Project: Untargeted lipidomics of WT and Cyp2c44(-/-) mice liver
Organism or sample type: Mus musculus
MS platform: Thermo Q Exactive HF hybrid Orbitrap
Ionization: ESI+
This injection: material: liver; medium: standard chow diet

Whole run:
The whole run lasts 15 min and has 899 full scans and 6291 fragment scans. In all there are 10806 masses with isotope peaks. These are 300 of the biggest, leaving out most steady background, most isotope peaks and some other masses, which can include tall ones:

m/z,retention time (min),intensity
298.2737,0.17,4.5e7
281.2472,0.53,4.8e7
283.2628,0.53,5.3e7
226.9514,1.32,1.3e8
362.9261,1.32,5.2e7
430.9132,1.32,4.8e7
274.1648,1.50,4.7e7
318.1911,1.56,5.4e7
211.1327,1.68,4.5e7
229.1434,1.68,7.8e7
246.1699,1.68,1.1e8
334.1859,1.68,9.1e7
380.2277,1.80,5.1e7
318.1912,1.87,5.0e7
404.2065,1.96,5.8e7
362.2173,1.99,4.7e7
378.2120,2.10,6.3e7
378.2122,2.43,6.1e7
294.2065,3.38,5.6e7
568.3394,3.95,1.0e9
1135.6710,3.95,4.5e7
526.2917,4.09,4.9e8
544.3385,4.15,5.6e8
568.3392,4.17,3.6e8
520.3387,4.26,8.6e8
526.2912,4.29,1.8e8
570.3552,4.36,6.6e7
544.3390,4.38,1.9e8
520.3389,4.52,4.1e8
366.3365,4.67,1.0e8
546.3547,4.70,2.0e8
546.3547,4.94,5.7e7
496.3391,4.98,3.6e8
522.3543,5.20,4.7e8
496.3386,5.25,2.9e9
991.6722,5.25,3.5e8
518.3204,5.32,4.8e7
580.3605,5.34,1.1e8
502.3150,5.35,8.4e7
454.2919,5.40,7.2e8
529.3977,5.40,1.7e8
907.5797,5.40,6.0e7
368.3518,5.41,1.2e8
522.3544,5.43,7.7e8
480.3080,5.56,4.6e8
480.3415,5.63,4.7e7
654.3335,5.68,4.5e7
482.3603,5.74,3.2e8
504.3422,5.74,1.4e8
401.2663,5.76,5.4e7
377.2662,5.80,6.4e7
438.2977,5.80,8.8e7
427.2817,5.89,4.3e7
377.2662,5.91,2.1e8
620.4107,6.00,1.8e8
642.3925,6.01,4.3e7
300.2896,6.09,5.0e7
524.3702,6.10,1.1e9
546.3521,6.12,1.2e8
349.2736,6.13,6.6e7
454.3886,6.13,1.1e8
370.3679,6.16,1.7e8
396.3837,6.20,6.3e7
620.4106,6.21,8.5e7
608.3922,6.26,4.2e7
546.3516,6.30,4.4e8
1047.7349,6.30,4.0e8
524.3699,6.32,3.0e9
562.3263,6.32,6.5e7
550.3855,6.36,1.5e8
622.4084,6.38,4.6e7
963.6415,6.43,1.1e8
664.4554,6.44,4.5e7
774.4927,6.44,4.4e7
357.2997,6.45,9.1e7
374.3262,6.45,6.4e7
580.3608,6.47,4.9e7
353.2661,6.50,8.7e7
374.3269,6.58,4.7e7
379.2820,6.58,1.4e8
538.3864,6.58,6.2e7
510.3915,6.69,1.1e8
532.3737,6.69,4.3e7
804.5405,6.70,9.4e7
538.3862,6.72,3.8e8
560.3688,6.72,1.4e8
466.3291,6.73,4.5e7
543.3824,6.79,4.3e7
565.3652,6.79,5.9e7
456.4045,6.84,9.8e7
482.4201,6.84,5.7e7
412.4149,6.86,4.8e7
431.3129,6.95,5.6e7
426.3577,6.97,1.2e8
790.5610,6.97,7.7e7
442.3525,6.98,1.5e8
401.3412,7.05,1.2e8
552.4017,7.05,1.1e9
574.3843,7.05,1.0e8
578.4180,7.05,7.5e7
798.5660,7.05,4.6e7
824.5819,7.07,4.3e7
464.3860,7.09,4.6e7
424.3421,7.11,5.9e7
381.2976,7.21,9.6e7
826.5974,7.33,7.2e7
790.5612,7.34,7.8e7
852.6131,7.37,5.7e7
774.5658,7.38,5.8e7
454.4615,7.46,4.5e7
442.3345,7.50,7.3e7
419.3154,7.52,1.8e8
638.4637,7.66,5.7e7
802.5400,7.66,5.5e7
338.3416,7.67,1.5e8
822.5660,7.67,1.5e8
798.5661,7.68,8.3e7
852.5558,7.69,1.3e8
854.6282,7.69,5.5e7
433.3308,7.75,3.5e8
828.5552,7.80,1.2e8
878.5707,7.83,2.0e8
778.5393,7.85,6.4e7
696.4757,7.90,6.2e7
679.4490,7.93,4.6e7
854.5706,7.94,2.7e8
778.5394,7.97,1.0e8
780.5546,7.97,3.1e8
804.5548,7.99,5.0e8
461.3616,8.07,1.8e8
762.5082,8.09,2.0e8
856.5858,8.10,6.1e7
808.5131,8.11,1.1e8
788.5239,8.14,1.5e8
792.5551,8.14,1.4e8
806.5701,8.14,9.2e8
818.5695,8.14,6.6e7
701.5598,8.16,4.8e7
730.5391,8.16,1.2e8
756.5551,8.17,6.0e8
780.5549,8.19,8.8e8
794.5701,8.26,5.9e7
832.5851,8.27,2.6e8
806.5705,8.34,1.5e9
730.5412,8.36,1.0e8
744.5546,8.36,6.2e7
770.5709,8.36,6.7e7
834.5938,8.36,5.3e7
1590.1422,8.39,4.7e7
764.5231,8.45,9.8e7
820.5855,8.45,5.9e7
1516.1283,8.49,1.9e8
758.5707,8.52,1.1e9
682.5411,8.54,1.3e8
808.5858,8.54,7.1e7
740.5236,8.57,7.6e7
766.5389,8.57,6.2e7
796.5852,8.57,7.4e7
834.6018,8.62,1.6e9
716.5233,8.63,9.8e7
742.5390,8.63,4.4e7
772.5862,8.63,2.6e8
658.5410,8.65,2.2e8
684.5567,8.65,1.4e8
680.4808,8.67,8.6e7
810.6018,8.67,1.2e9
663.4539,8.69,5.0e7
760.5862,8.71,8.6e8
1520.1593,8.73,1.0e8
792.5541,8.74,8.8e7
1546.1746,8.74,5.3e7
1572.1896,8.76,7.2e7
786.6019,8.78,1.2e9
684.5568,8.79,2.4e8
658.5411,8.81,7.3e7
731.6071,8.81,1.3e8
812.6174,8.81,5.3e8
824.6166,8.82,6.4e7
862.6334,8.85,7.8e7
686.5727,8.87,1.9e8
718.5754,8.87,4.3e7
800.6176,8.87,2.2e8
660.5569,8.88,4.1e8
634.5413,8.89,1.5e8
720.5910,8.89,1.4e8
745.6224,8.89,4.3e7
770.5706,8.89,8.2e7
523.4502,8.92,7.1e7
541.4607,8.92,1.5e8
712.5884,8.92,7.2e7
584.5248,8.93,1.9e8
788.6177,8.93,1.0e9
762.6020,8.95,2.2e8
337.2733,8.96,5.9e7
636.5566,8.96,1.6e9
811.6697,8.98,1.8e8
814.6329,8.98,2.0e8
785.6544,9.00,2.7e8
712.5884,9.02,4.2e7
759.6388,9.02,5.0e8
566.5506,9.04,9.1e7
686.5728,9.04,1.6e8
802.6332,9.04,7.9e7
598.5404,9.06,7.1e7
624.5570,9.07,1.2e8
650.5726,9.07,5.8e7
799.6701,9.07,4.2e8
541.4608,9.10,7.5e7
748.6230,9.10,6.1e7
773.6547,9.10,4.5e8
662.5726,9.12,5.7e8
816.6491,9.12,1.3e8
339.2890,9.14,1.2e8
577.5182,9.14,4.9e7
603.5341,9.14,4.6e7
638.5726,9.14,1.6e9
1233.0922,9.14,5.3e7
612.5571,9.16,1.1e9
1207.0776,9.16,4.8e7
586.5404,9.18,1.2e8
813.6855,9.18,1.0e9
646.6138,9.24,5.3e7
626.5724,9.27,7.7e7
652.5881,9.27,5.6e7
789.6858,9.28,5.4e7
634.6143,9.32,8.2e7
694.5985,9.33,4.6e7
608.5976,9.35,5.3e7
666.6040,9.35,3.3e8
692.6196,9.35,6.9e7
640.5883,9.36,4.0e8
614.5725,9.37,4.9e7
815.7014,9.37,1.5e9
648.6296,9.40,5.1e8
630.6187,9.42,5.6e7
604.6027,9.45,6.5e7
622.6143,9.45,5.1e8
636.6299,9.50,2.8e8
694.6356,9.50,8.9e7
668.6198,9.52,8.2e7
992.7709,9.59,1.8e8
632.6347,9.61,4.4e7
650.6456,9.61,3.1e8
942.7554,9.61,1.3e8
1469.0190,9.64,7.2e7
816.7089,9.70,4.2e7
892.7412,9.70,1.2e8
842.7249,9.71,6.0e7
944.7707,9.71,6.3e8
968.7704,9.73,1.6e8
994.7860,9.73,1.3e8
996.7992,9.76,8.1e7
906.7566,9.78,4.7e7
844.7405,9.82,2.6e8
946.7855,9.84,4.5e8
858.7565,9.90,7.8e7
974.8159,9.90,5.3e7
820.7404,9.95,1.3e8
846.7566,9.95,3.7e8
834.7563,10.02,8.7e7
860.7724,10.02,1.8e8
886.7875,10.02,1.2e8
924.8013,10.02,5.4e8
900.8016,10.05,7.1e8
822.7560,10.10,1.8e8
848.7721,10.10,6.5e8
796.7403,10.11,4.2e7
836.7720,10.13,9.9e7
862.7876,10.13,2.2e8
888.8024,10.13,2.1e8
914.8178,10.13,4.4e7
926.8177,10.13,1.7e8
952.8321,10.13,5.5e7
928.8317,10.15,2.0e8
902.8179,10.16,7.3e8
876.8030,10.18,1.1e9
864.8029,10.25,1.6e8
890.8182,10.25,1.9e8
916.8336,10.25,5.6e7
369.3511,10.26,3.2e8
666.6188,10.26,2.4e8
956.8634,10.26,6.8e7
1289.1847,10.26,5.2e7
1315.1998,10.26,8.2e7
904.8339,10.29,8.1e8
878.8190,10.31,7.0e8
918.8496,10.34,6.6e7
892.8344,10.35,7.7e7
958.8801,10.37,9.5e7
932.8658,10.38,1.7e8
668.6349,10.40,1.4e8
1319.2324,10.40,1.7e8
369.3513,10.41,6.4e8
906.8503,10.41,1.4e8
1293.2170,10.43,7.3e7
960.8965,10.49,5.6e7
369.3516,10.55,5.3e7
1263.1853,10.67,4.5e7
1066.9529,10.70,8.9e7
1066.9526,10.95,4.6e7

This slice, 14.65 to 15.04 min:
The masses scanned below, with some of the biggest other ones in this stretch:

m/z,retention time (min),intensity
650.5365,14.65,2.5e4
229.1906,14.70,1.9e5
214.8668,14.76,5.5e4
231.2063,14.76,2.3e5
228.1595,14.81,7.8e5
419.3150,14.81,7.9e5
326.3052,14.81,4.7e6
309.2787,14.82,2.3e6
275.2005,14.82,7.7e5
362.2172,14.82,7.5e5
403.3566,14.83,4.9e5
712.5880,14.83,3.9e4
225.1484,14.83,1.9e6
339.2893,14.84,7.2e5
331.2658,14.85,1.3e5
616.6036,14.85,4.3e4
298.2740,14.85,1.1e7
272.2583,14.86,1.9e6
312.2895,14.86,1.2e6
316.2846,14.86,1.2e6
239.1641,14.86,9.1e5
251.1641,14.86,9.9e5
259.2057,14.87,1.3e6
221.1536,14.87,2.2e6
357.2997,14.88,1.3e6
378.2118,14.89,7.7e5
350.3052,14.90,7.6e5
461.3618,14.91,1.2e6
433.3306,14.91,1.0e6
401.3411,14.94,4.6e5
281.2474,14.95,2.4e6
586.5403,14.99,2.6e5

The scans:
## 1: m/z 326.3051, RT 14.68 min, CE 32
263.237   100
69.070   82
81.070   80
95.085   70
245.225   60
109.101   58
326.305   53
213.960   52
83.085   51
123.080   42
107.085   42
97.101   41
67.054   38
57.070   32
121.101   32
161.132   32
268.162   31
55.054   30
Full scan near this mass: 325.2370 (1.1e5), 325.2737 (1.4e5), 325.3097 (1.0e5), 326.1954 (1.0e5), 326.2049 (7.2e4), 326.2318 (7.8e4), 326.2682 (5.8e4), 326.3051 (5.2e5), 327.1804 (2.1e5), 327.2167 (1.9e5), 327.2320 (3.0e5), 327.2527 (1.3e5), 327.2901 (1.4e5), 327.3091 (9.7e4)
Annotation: Composition C20H40NO2+; not identified further. (p = 1.00).
Peaks: 55.054 C4H7+; 57.070 C4H9+; 67.054 C5H7+; 69.070 C5H9+; 81.070 C6H9+; 83.085 C6H11+; 95.085 C7H11+; 97.101 C7H13+; 107.085 C8H11+; 109.101 C8H13+; 161.132 C12H17+; 245.225 C18H29+; 263.237 C18H31O+; 326.305 precursor

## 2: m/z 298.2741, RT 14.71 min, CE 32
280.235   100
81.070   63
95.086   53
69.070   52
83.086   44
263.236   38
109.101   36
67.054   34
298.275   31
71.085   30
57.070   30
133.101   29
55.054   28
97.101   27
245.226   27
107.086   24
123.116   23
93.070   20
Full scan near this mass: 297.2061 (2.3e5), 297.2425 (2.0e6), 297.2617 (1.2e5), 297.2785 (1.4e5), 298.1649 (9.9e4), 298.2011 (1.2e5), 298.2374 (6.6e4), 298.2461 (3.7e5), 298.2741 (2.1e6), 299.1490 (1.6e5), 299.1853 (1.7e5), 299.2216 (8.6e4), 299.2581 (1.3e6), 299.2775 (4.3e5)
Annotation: Composition C18H36NO2+; not identified further. (p = 0.98).
Peaks: 55.054 C4H7+; 57.070 C4H9+; 67.054 C5H7+; 69.070 C5H9+; 71.085 C5H11+; 81.070 C6H9+; 83.086 C6H11+; 93.070 C7H9+; 95.086 C7H11+; 97.101 C7H13+; 107.086 C8H11+; 109.101 C8H13+; 133.101 C10H13+; 245.226 C18H29+ (loss of 2 H2O + NH3); 263.236 C18H31O+ (loss of H2O + NH3); 298.275 precursor
Candidates for C18H32O2 [M+NH4]+, with the chance of each: 0.06 6-[(Z)-tridec-4-enyl]oxan-2-one, CCCCCCCCC=CCCCC1CCCC(=O)O1; 0.04 7-[(2S)-2-octylcyclopropylidene]heptanoic acid, CCCCCCCCC1CC1=CCCCCCC(=O)O; 0.03 3-methylidene-5-tridecyloxolan-2-one, C=C1CC(CCCCCCCCCCCCC)OC1=O; 0.87 not listed

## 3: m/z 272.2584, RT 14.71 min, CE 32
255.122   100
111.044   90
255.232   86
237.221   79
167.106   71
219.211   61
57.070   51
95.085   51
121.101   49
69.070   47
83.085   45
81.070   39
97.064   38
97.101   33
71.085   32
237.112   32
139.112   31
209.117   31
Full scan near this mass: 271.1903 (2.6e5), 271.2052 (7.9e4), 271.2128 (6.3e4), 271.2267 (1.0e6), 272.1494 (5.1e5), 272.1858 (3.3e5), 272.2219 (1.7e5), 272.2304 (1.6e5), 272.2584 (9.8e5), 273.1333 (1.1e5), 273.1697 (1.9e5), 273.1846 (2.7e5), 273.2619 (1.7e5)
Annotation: Ion C16H34NO2+, likely [M+NH4]+ of C16H30O2; structure open. (p = 0.82) The spectrum may be mixed.
Peaks: 57.070 C4H9+; 69.070 C5H9+; 71.085 C5H11+; 81.070 C6H9+; 83.085 C6H11+; 95.085 C7H11+; 97.064 C6H9O+; 97.101 C7H13+; 139.112 C9H15O+; 219.211 C16H27+ (loss of 2 H2O + NH3); 237.221 C16H29O+ (loss of H2O + NH3); 255.232 C16H31O2+ (loss of NH3)

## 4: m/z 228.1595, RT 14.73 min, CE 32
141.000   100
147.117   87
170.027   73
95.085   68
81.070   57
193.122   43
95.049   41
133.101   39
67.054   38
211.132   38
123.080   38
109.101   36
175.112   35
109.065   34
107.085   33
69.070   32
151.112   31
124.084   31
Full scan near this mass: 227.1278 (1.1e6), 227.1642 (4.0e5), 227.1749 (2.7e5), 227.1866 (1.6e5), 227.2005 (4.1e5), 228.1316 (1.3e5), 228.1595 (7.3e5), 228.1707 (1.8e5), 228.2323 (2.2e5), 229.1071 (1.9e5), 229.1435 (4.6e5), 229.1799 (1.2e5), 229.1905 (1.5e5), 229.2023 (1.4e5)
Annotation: Composition C12H22NO3+; not identified further. (p = 0.92) The spectrum may be mixed.
Peaks: 67.054 C5H7+; 69.070 C5H9+; 81.070 C6H9+; 95.049 C6H7O+; 95.085 C7H11+; 107.085 C8H11+; 109.065 C7H9O+; 109.101 C8H13+; 133.101 C10H13+; 147.117 C11H15+; 151.112 C10H15O+ (loss of C2H7NO2); 175.112 C12H15O+ (loss of 2 H2O + NH3); 193.122 C12H17O2+ (loss of H2O + NH3); 211.132 C12H19O3+ (loss of NH3)

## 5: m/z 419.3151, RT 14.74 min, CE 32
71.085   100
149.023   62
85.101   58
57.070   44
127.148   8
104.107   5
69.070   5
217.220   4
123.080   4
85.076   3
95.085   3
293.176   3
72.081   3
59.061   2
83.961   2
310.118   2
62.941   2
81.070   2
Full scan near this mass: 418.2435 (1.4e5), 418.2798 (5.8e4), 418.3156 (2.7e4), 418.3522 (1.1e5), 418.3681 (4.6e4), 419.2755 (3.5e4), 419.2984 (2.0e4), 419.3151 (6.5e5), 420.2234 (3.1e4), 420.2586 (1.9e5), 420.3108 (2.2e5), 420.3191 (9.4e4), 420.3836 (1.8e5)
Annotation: Ion C26H43O4+, likely [M+H]+ of C26H42O4; structure open. (p = 0.95). Likely class: Benzene and substituted derivatives.
Peaks: 57.070 C4H9+; 69.070 C5H9+; 71.085 C5H11+; 85.101 C6H13+; 127.148 C9H19+; 149.023 C8H5O3+

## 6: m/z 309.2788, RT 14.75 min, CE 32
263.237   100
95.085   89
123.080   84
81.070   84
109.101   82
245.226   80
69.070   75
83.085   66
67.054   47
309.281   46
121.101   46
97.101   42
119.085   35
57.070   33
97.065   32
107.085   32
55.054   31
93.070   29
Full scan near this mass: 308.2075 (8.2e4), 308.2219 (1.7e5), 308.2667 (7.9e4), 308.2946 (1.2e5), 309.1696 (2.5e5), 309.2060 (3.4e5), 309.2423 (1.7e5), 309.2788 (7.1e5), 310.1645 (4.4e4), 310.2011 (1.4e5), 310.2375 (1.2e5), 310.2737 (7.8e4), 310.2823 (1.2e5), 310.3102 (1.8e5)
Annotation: Composition C20H37O2+; not identified further. (p = 1.00).
Peaks: 55.054 C4H7+; 57.070 C4H9+; 67.054 C5H7+; 69.070 C5H9+; 81.070 C6H9+; 83.085 C6H11+; 93.070 C7H9+; 95.085 C7H11+; 97.065 C6H9O+; 97.101 C7H13+; 107.085 C8H11+; 109.101 C8H13+; 119.085 C9H11+; 245.226 C18H29+; 263.237 C18H31O+ (loss of C2H6O); 309.281 precursor

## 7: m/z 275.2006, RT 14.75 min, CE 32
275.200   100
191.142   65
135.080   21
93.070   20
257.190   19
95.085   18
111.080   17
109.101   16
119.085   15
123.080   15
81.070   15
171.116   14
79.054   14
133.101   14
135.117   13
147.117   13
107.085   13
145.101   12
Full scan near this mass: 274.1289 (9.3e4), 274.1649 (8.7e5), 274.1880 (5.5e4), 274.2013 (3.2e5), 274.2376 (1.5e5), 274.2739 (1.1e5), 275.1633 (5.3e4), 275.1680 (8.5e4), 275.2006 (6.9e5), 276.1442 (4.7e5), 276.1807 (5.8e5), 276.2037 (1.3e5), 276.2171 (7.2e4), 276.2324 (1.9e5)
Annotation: Composition C18H27O2+; not identified further. (p = 1.00).
Peaks: 79.054 C6H7+; 81.070 C6H9+; 93.070 C7H9+; 95.085 C7H11+; 107.085 C8H11+; 109.101 C8H13+; 111.080 C7H11O+; 119.085 C9H11+; 133.101 C10H13+; 135.080 C9H11O+; 135.117 C10H15+; 145.101 C11H13+; 147.117 C11H15+; 171.116 C13H15+; 191.142 C13H19O+ (loss of C5H8O); 257.190 C18H25O+ (loss of H2O); 275.200 precursor
Candidates for C18H26O2 [M+H]+, with the chance of each: 0.19 CC(=O)C=CC=C(C)C=CC12OC1(C)CCCC2(C)C; 0.17 CC(=O)CCC=C(C)C=CC1=C(C)C(=O)CCC1(C)C; 0.04 CC(=O)CCC=C(C)C=CC1C(C)=CC(=O)CC1(C)C; 0.04 CC(=O)C=CC1(C)C(C)CCC2(C)C(C)=CC(=O)CC21; 0.56 not listed

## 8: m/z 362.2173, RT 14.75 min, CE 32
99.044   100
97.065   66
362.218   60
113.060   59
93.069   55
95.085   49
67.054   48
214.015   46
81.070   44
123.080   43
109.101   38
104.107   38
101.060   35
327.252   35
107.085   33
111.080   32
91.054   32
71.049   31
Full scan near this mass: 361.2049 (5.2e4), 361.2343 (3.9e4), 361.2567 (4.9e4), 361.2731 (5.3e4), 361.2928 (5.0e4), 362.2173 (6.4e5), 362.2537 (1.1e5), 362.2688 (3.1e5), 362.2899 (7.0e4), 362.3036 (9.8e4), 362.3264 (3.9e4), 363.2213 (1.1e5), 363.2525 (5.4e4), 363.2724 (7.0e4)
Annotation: Composition C17H32NO7+; not identified further. A better scan would help confirm this. (p = 0.95) The spectrum may be mixed.
Peaks: 67.054 C5H7+; 71.049 C4H7O+; 81.070 C6H9+; 91.054 C7H7+; 93.069 C7H9+; 95.085 C7H11+; 97.065 C6H9O+; 99.044 C5H7O2+; 101.060 C5H9O2+; 107.085 C8H11+; 109.101 C8H13+; 111.080 C7H11O+; 113.060 C6H9O2+; 362.218 precursor

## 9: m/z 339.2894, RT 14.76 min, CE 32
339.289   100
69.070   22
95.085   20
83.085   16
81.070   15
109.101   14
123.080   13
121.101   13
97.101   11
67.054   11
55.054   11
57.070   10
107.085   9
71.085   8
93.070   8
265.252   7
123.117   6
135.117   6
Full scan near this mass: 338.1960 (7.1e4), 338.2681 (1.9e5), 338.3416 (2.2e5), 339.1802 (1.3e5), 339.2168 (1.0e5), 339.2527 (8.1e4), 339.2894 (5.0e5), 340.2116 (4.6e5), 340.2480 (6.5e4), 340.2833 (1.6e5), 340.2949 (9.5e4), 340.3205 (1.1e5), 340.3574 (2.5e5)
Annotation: Composition C21H39O3+; not identified further. (p = 1.00). Likely class: Glycerolipids. Possibly formed in the source.
Peaks: 55.054 C4H7+; 57.070 C4H9+; 67.054 C5H7+; 69.070 C5H9+; 71.085 C5H11+; 81.070 C6H9+; 83.085 C6H11+; 93.070 C7H9+; 95.085 C7H11+; 97.101 C7H13+; 107.085 C8H11+; 109.101 C8H13+; 135.117 C10H15+; 265.252 C18H33O+ (loss of C3H6O2); 339.289 precursor

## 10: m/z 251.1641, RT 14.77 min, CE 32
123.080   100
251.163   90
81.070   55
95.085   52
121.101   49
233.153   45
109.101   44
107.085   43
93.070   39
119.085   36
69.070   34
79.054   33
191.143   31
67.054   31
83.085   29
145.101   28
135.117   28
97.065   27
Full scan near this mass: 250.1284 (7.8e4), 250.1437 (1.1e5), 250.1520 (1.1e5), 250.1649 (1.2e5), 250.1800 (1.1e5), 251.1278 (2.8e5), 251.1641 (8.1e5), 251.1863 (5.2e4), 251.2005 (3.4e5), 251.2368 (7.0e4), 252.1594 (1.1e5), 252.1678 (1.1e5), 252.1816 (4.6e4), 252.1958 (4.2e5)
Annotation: Composition C15H23O3+; not identified further. Possibly formed in the source. (p = 1.00).
Peaks: 67.054 C5H7+; 69.070 C5H9+; 79.054 C6H7+; 81.070 C6H9+; 83.085 C6H11+; 93.070 C7H9+; 95.085 C7H11+; 97.065 C6H9O+; 107.085 C8H11+; 109.101 C8H13+; 119.085 C9H11+; 135.117 C10H15+; 145.101 C11H13+; 191.143 C13H19O+ (loss of C2H4O2); 233.153 C15H21O2+ (loss of H2O); 251.163 precursor

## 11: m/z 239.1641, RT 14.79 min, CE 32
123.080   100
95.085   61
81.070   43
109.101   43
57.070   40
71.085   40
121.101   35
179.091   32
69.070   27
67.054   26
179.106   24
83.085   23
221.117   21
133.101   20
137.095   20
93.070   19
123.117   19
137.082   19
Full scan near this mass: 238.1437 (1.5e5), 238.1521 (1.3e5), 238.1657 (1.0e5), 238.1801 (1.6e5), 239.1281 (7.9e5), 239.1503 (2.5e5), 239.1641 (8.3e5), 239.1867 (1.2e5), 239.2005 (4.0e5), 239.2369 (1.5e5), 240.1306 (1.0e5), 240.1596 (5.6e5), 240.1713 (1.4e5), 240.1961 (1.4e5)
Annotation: Tentative formulas, best first: C14H23O3+, score 0.87. If C14H23O3+: fragment formulas: 179.106 C11H15O2+, 137.095 C9H13O+, 133.101 C10H13+, 109.101 C8H13+, 95.085 C7H11+, 93.070 C7H9+, 83.085 C6H11+, 81.070 C6H9+, 71.085 C5H11+, 69.070 C5H9+, 67.054 C5H7+, 57.070 C4H9+. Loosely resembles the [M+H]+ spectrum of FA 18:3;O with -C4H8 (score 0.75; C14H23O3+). The spectrum may be mixed.

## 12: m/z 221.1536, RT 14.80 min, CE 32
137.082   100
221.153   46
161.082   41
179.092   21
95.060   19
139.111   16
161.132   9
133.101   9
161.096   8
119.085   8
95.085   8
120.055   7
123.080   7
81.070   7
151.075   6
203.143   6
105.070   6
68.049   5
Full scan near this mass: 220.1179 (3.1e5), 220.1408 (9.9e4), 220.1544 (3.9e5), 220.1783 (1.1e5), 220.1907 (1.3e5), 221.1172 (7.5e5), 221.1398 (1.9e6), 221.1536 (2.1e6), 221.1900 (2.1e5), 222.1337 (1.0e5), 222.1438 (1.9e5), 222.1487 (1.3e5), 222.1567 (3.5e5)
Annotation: Composition C14H21O2+; not identified further. Another ion of the same compound would help confirm this. Much of the strong signal is not assigned to this ion. The spectrum may be mixed.

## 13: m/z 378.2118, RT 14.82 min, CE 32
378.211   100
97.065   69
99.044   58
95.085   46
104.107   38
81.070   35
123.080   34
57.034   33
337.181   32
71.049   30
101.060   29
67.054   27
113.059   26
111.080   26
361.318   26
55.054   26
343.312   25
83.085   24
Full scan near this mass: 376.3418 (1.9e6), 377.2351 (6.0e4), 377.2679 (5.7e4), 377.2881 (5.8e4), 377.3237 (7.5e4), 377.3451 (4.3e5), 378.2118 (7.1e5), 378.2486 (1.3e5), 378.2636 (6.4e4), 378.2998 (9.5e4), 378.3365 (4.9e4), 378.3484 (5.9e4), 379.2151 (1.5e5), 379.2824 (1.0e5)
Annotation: Best ion formula, uncertain: C17H32NO8+. A better scan would help confirm this. (p = 0.75).
Peaks: 55.054 C4H7+; 57.034 C3H5O+; 67.054 C5H7+; 71.049 C4H7O+; 81.070 C6H9+; 83.085 C6H11+; 95.085 C7H11+; 97.065 C6H9O+; 99.044 C5H7O2+; 101.060 C5H9O2+; 111.080 C7H11O+; 113.059 C6H9O2+; 378.211 precursor

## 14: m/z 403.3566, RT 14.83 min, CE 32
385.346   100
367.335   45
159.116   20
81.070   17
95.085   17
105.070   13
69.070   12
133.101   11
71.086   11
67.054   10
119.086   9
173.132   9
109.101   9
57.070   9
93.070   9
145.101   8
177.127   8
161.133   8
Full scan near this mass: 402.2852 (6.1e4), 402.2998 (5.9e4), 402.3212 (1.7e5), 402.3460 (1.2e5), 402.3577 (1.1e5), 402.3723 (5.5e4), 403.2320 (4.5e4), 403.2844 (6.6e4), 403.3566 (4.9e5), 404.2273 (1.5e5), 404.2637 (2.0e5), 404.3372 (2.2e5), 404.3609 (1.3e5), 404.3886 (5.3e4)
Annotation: Ion C27H47O2+, likely [M+H]+ of C27H46O2; structure open. (p = 0.81). Likely class: Steroids and steroid derivatives.
Peaks: 57.070 C4H9+; 67.054 C5H7+; 69.070 C5H9+; 71.086 C5H11+; 81.070 C6H9+; 93.070 C7H9+; 95.085 C7H11+; 105.070 C8H9+; 109.101 C8H13+; 119.086 C9H11+; 133.101 C10H13+; 145.101 C11H13+; 159.116 C12H15+; 161.133 C12H17+; 173.132 C13H17+; 177.127 C12H17O+; 367.335 C27H43+ (loss of 2 H2O); 385.346 C27H45O+ (loss of H2O)
Candidates for C27H46O2 [M+H]+, with the chance of each: 0.15 CC(C)CCCC(C)C1CCC2C3CC4OC45CC(O)CCC5(C)C3CCC12C; 0.12 4beta-hydroxy-cholesterol (LMST01010014), CC(C)CCCC(C)C1CCC2C3CC=C4C(O)C(O)CCC4(C)C3CCC12C; 0.07 5Alpha-Cholestan-3Beta-Ol-6-One, CC(C)CCCC(C)C1CCC2C3CC(=O)C4CC(O)CCC4(C)C3CCC12C; 0.05 CC(C)CCCC(C)C1CC(O)C2C3=C(CCC12C)C1(C)CCC(O)CC1CC3; 0.03 CC(C)CCCC(C)C1CCC2C3CC(=O)C4CCC(O)CC4(C)C3CCC12C; 0.58 not listed

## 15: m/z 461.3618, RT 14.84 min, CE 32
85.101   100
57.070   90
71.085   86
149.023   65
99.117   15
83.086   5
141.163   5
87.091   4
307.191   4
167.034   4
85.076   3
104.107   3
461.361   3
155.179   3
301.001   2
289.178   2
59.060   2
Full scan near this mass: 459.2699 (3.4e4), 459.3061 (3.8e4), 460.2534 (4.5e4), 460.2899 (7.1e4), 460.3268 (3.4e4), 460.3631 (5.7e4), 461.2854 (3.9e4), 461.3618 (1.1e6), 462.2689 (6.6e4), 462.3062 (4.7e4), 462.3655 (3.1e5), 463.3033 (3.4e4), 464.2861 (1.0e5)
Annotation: Tentatively CC(C)CCCCCCCCOC(=O)c1ccccc1C(=O)OCCCCCCCC(C)C or a related isomer (C29H48O4, [M+H]+). (p = 0.51). Likely class: Benzene and substituted derivatives.
Peaks: 57.070 C4H9+; 71.085 C5H11+; 83.086 C6H11+; 85.101 C6H13+; 99.117 C7H15+; 141.163 C10H21+; 149.023 C8H5O3+; 461.361 precursor
Candidates for C29H48O4 [M+H]+, with the chance of each: 0.08 CC(C)CCCCCCCCOC(=O)c1ccccc1C(=O)OCCCCCCCC(C)C; 0.08 1-O-decyl 2-O-undecyl benzene-1,2-dicarboxylate, CCCCCCCCCCCOC(=O)c1ccccc1C(=O)OCCCCCCCCCC; 0.05 CC(C)CCCCCCCCCCOC(=O)c1ccccc1C(=O)OCCCCCC(C)C; 0.04 1-O-decyl 2-O-(9-methyldecyl) benzene-1,2-dicarboxylate, CCCCCCCCCCOC(=O)c1ccccc1C(=O)OCCCCCCCCC(C)C; 0.03 2-O-(8-methylnonyl) 1-O-undecyl benzene-1,2-dicarboxylate, CCCCCCCCCCCOC(=O)c1ccccc1C(=O)OCCCCCCCC(C)C; 0.72 not listed

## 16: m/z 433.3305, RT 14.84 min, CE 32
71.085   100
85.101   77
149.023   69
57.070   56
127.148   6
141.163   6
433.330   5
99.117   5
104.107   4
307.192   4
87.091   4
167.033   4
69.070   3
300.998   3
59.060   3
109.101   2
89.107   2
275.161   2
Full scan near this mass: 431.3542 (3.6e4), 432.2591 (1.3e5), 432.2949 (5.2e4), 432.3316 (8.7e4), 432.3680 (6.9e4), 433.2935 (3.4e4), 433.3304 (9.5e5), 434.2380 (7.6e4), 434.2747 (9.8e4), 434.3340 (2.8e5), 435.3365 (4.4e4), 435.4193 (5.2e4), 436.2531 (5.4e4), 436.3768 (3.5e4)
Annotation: Ion C27H45O4+, likely [M+H]+ of C27H44O4; structure open. (p = 0.91). Likely class: Benzene and substituted derivatives.
Peaks: 57.070 C4H9+; 71.085 C5H11+; 85.101 C6H13+; 99.117 C7H15+; 127.148 C9H19+; 141.163 C10H21+; 149.023 C8H5O3+; 433.330 precursor
Candidates for C27H44O4 [M+H]+, with the chance of each: 0.14 CC(C)CCCCCCCOC(=O)c1ccccc1C(=O)OCCCCCCC(C)C; 0.09 2-O-decyl 1-O-nonyl benzene-1,2-dicarboxylate, CCCCCCCCCCOC(=O)c1ccccc1C(=O)OCCCCCCCCC; 0.77 not listed

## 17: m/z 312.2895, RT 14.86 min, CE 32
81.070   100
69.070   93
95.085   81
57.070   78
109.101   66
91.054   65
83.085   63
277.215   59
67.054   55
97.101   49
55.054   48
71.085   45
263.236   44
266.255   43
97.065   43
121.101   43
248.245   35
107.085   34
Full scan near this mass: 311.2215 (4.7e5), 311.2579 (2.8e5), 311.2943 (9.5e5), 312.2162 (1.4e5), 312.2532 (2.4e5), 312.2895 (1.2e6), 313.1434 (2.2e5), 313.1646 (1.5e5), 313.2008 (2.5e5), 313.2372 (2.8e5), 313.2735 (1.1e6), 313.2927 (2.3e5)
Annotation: Composition C19H38NO2+; not identified further. (p = 1.00). Likely class: Fatty Acyls.
Peaks: 55.054 C4H7+; 57.070 C4H9+; 67.054 C5H7+; 69.070 C5H9+; 71.085 C5H11+; 81.070 C6H9+; 83.085 C6H11+; 91.054 C7H7+; 95.085 C7H11+; 97.065 C6H9O+; 97.101 C7H13+; 107.085 C8H11+; 109.101 C8H13+; 263.236 C18H31O+

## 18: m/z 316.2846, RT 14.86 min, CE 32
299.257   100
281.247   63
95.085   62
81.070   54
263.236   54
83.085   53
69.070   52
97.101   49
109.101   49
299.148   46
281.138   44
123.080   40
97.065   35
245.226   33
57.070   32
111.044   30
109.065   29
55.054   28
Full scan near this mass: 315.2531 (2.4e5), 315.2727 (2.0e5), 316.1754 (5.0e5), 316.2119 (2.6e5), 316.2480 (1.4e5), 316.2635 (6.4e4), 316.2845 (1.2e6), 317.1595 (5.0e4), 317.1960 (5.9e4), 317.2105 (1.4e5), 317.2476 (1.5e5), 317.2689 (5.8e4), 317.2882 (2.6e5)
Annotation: Ion C18H38NO3+, likely [M+NH4]+ of C18H34O3; structure open. (p = 0.95).
Peaks: 55.054 C4H7+; 57.070 C4H9+; 69.070 C5H9+; 81.070 C6H9+; 83.085 C6H11+; 95.085 C7H11+; 97.065 C6H9O+; 97.101 C7H13+; 109.065 C7H9O+; 109.101 C8H13+; 111.044 C6H7O2+; 245.226 C18H29+; 263.236 C18H31O+ (loss of 2 H2O + NH3); 281.247 C18H33O2+ (loss of H2O + NH3); 299.257 C18H35O3+ (loss of NH3)
Candidates for C18H34O3 [M+NH4]+, with the chance of each: 0.06 6,7-epoxyoctadecanoic acid, CCCCCCCCCCCC1OC1CCCCC(=O)O; 0.05 5-[(1R)-1-hydroxytetradecyl]oxolan-2-one, CCCCCCCCCCCCCC(O)C1CCC(=O)O1; 0.05 7-[(1R)-1-hydroxydodecyl]oxepan-2-one, CCCCCCCCCCCC(O)C1CCCCC(=O)O1; 0.03 6-[(1S)-1-hydroxytridecyl]oxan-2-one, CCCCCCCCCCCCC(O)C1CCCC(=O)O1; 0.81 not listed

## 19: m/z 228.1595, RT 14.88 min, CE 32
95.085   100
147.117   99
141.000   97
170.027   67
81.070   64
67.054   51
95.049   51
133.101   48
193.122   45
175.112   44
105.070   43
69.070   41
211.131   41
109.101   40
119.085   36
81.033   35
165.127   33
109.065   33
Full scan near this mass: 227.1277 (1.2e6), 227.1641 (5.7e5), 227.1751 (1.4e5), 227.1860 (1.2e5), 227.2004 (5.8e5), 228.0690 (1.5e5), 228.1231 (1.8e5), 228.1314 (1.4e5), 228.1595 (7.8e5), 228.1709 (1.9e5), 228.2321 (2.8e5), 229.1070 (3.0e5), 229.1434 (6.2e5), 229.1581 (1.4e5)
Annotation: Composition C12H22NO3+; not identified further. (p = 0.92).
Peaks: 67.054 C5H7+; 69.070 C5H9+; 81.033 C5H5O+; 81.070 C6H9+; 95.049 C6H7O+; 95.085 C7H11+; 105.070 C8H9+; 109.065 C7H9O+; 109.101 C8H13+; 119.085 C9H11+; 133.101 C10H13+; 147.117 C11H15+; 165.127 C11H17O+ (loss of CH5NO2); 175.112 C12H15O+ (loss of 2 H2O + NH3); 193.122 C12H17O2+ (loss of H2O + NH3); 211.131 C12H19O3+ (loss of NH3)

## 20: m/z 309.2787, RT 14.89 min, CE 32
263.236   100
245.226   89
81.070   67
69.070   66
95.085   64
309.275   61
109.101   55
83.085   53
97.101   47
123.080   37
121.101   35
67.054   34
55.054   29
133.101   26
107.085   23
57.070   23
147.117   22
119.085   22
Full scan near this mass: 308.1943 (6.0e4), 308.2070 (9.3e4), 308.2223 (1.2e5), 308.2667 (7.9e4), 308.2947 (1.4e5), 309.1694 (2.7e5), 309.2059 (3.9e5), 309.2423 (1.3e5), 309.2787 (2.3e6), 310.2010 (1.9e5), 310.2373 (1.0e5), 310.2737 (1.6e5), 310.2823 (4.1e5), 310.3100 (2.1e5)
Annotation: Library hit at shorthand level: FA 18:2 ethyl ester | C20H36O2 | [M+H]+. Class: fatty acid ester.
Peaks: 81.070 C6H9+; 83.085 C6H11+; 95.085 C7H11+; 97.101 C7H13+; 107.085 C8H11+; 109.101 C8H13+; 119.085 C9H11+; 133.101 C10H13+; 147.117 C11H15+; 245.226 C18H29+; 263.236 C18H31O+ (loss of C2H6O); 309.275 precursor

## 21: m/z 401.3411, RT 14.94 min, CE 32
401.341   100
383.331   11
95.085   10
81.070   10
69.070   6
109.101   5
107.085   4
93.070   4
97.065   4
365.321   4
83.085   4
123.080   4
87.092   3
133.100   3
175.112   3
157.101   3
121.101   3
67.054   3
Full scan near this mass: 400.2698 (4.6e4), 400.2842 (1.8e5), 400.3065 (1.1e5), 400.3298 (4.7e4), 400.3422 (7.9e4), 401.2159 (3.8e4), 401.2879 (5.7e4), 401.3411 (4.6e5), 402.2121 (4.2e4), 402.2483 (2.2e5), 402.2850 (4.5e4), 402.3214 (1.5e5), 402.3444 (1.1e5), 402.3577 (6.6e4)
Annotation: Composition C27H45O2+; not identified further. (p = 1.00). Likely class: Steroids and steroid derivatives.
Peaks: 67.054 C5H7+; 69.070 C5H9+; 81.070 C6H9+; 83.085 C6H11+; 93.070 C7H9+; 95.085 C7H11+; 97.065 C6H9O+; 107.085 C8H11+; 109.101 C8H13+; 133.100 C10H13+; 157.101 C12H13+; 175.112 C12H15O+; 365.321 C27H41+ (loss of 2 H2O); 383.331 C27H43O+ (loss of H2O); 401.341 precursor

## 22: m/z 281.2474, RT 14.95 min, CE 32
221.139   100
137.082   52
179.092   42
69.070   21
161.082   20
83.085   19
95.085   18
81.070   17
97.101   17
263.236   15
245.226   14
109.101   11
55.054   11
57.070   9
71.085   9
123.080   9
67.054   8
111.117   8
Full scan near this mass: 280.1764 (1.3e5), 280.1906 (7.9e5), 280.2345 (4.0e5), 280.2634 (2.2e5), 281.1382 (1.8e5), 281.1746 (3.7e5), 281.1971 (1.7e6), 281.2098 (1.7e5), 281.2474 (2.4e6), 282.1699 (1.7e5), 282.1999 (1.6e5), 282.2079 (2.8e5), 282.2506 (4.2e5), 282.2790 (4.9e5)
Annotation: Composition C18H33O2+; not identified further. Much of the strong signal is not assigned to this ion. The spectrum may be mixed.

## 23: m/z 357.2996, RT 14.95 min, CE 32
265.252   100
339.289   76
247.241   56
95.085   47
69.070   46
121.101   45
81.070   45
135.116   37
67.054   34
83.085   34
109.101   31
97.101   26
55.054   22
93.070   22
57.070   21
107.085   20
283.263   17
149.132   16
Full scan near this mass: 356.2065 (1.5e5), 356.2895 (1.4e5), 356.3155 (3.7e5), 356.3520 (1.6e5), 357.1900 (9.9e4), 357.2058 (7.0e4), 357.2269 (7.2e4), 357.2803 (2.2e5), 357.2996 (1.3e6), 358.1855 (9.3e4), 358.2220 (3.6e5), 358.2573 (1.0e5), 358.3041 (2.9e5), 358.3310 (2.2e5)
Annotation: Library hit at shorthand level: MG 18:1 | C21H40O4 | [M+H]+. Double-bond position and branching are not determined. Compound class: monoacylglycerol.
Peaks: 55.054 C4H7+; 57.070 C4H9+; 67.054 C5H7+; 69.070 C5H9+; 81.070 C6H9+; 83.085 C6H11+; 93.070 C7H9+; 95.085 C7H11+; 97.101 C7H13+; 107.085 C8H11+; 109.101 C8H13+; 135.116 C10H15+; 149.132 C11H17+; 247.241 C18H31+; 265.252 C18H33O+ (loss of C3H8O3); 283.263 C18H35O2+ (loss of C3H6O2); 339.289 C21H39O3+ (loss of H2O)

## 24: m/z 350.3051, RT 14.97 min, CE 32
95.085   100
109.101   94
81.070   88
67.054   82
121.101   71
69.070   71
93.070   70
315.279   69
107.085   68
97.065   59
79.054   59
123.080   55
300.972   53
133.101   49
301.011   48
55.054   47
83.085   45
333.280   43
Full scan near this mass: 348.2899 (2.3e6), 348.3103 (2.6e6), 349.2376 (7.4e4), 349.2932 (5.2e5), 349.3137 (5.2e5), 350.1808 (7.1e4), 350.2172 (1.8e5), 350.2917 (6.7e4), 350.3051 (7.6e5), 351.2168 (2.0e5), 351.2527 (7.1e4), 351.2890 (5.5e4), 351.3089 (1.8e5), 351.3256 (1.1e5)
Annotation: Composition C22H40NO2+; not identified further. (p = 1.00).
Peaks: 55.054 C4H7+; 67.054 C5H7+; 69.070 C5H9+; 79.054 C6H7+; 81.070 C6H9+; 83.085 C6H11+; 93.070 C7H9+; 95.085 C7H11+; 97.065 C6H9O+; 107.085 C8H11+; 109.101 C8H13+; 133.101 C10H13+; 333.280 C22H37O2+ (loss of NH3)

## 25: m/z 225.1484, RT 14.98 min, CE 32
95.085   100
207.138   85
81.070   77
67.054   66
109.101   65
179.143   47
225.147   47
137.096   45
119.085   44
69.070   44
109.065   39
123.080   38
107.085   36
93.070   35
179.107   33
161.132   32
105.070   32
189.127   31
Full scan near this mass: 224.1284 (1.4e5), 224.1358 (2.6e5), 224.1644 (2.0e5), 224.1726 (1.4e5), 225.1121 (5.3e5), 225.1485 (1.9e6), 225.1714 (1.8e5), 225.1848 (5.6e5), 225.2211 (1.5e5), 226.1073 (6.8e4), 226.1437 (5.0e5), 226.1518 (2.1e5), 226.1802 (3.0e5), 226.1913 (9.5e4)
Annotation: Composition C13H21O3+; not identified further. (p = 0.99).
Peaks: 67.054 C5H7+; 69.070 C5H9+; 81.070 C6H9+; 93.070 C7H9+; 95.085 C7H11+; 105.070 C8H9+; 107.085 C8H11+; 109.065 C7H9O+; 109.101 C8H13+; 119.085 C9H11+; 137.096 C9H13O+ (loss of C4H8O2); 161.132 C12H17+ (loss of CH2O2 + H2O); 179.107 C11H15O2+ (loss of C2H6O); 179.143 C12H19O+ (loss of CH2O2); 189.127 C13H17O+ (loss of 2 H2O); 207.138 C13H19O2+ (loss of H2O); 225.147 precursor

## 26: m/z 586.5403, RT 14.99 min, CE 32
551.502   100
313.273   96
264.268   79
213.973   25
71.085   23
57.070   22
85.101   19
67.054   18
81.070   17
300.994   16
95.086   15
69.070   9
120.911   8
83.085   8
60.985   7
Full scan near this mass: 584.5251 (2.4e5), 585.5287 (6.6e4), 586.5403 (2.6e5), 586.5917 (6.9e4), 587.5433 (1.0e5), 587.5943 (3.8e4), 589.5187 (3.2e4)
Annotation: Composition C35H72NO5+; not identified further. (p = 1.00). Likely class: Glycerolipids.
Peaks: 57.070 C4H9+; 67.054 C5H7+; 69.070 C5H9+; 71.085 C5H11+; 81.070 C6H9+; 83.085 C6H11+; 85.101 C6H13+; 95.086 C7H11+; 264.268 C18H34N+; 313.273 C19H37O3+; 551.502 C35H67O4+ (loss of H2O + NH3)

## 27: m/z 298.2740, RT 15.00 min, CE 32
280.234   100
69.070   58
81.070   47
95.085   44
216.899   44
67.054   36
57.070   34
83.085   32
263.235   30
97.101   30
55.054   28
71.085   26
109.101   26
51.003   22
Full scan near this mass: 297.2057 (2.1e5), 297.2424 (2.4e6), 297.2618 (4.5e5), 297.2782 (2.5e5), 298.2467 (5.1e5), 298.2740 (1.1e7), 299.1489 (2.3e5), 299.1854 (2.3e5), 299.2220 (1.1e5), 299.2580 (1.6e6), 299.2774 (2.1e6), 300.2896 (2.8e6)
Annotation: Composition C18H36NO2+; not identified further. (p = 0.97).
Peaks: 55.054 C4H7+; 57.070 C4H9+; 67.054 C5H7+; 69.070 C5H9+; 71.085 C5H11+; 81.070 C6H9+; 83.085 C6H11+; 95.085 C7H11+; 97.101 C7H13+; 109.101 C8H13+; 263.235 C18H31O+ (loss of H2O + NH3)

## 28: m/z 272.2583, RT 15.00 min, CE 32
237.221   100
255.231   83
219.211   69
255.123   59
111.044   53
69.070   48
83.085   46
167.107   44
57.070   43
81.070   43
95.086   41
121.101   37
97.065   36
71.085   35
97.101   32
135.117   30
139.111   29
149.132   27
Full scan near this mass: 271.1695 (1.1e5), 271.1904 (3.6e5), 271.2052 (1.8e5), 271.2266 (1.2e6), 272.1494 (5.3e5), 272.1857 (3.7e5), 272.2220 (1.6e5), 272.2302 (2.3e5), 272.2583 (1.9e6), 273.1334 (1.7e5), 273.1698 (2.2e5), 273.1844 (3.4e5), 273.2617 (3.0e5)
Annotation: Ion C16H34NO2+, likely [M+NH4]+ of C16H30O2; structure open. (p = 0.94).
Peaks: 57.070 C4H9+; 69.070 C5H9+; 71.085 C5H11+; 81.070 C6H9+; 83.085 C6H11+; 95.086 C7H11+; 97.065 C6H9O+; 97.101 C7H13+; 135.117 C10H15+; 139.111 C9H15O+; 149.132 C11H17+; 219.211 C16H27+ (loss of 2 H2O + NH3); 237.221 C16H29O+ (loss of H2O + NH3); 255.231 C16H31O2+ (loss of NH3)

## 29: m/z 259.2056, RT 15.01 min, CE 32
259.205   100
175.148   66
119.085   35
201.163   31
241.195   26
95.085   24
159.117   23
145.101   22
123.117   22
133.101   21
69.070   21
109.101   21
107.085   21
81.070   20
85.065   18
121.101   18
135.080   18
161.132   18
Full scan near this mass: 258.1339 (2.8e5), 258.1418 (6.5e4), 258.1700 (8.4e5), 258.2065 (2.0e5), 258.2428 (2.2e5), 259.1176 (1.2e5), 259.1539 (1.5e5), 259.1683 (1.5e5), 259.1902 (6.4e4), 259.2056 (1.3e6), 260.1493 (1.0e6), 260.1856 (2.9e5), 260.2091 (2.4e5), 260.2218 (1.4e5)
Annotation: Composition C18H27O+; not identified further. (p = 1.00). Likely class: Prenol lipids.
Peaks: 69.070 C5H9+; 81.070 C6H9+; 85.065 C5H9O+; 95.085 C7H11+; 107.085 C8H11+; 109.101 C8H13+; 119.085 C9H11+; 133.101 C10H13+; 135.080 C9H11O+; 145.101 C11H13+; 159.117 C12H15+; 161.132 C12H17+ (loss of C6H10O); 175.148 C13H19+ (loss of C5H8O); 201.163 C15H21+ (loss of C3H6O); 241.195 C18H25+ (loss of H2O); 259.205 precursor

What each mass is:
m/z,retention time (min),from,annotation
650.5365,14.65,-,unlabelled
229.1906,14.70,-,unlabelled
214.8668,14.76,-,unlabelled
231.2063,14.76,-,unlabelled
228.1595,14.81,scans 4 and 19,C12H22NO3+ (the spectrum may be mixed)
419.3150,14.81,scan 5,probably C26H42O4 [M+H]+
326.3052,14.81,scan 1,C20H40NO2+
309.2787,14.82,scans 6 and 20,"putatively FA 18:2 ethyl ester, C20H36O2 [M+H]+"
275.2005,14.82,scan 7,C18H27O2+
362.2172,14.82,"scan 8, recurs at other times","probably C17H32NO7+ (the spectrum may be mixed) (perhaps background, or a peak's tail)"
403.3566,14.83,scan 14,probably C27H46O2 [M+H]+
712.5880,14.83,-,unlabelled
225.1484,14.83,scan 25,C13H21O3+
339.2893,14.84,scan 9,C21H39O3+
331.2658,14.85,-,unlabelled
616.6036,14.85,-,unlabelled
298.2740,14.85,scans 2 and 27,C18H36NO2+
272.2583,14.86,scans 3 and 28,probably C16H30O2 [M+NH4]+ (the spectrum may be mixed)
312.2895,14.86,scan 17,C19H38NO2+
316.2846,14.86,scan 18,probably C18H34O3 [M+NH4]+
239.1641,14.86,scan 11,unlabelled
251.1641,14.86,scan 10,C15H23O3+
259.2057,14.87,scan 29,C18H27O+
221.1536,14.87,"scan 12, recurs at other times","probably C14H21O2+ (the spectrum may be mixed) (perhaps background, or a peak's tail)"
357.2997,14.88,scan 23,"putatively MG 18:1, C21H40O4 [M+H]+"
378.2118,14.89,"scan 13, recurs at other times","tentatively C17H32NO8+ (perhaps background, or a peak's tail)"
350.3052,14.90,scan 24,C22H40NO2+
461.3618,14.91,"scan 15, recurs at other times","tentatively CC(C)CCCCCCCCOC(=O)c1ccccc1C(=O)OCCCCCCCC(C)C or an isomer, C29H48O4 [M+H]+, usually a lab contaminant (perhaps background, or a peak's tail)"
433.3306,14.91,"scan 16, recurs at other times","probably C27H44O4 [M+H]+ (perhaps background, or a peak's tail)"
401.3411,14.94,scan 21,C27H45O2+
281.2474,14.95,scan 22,probably C18H33O2+ (the spectrum may be mixed)
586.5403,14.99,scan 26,C35H72NO5+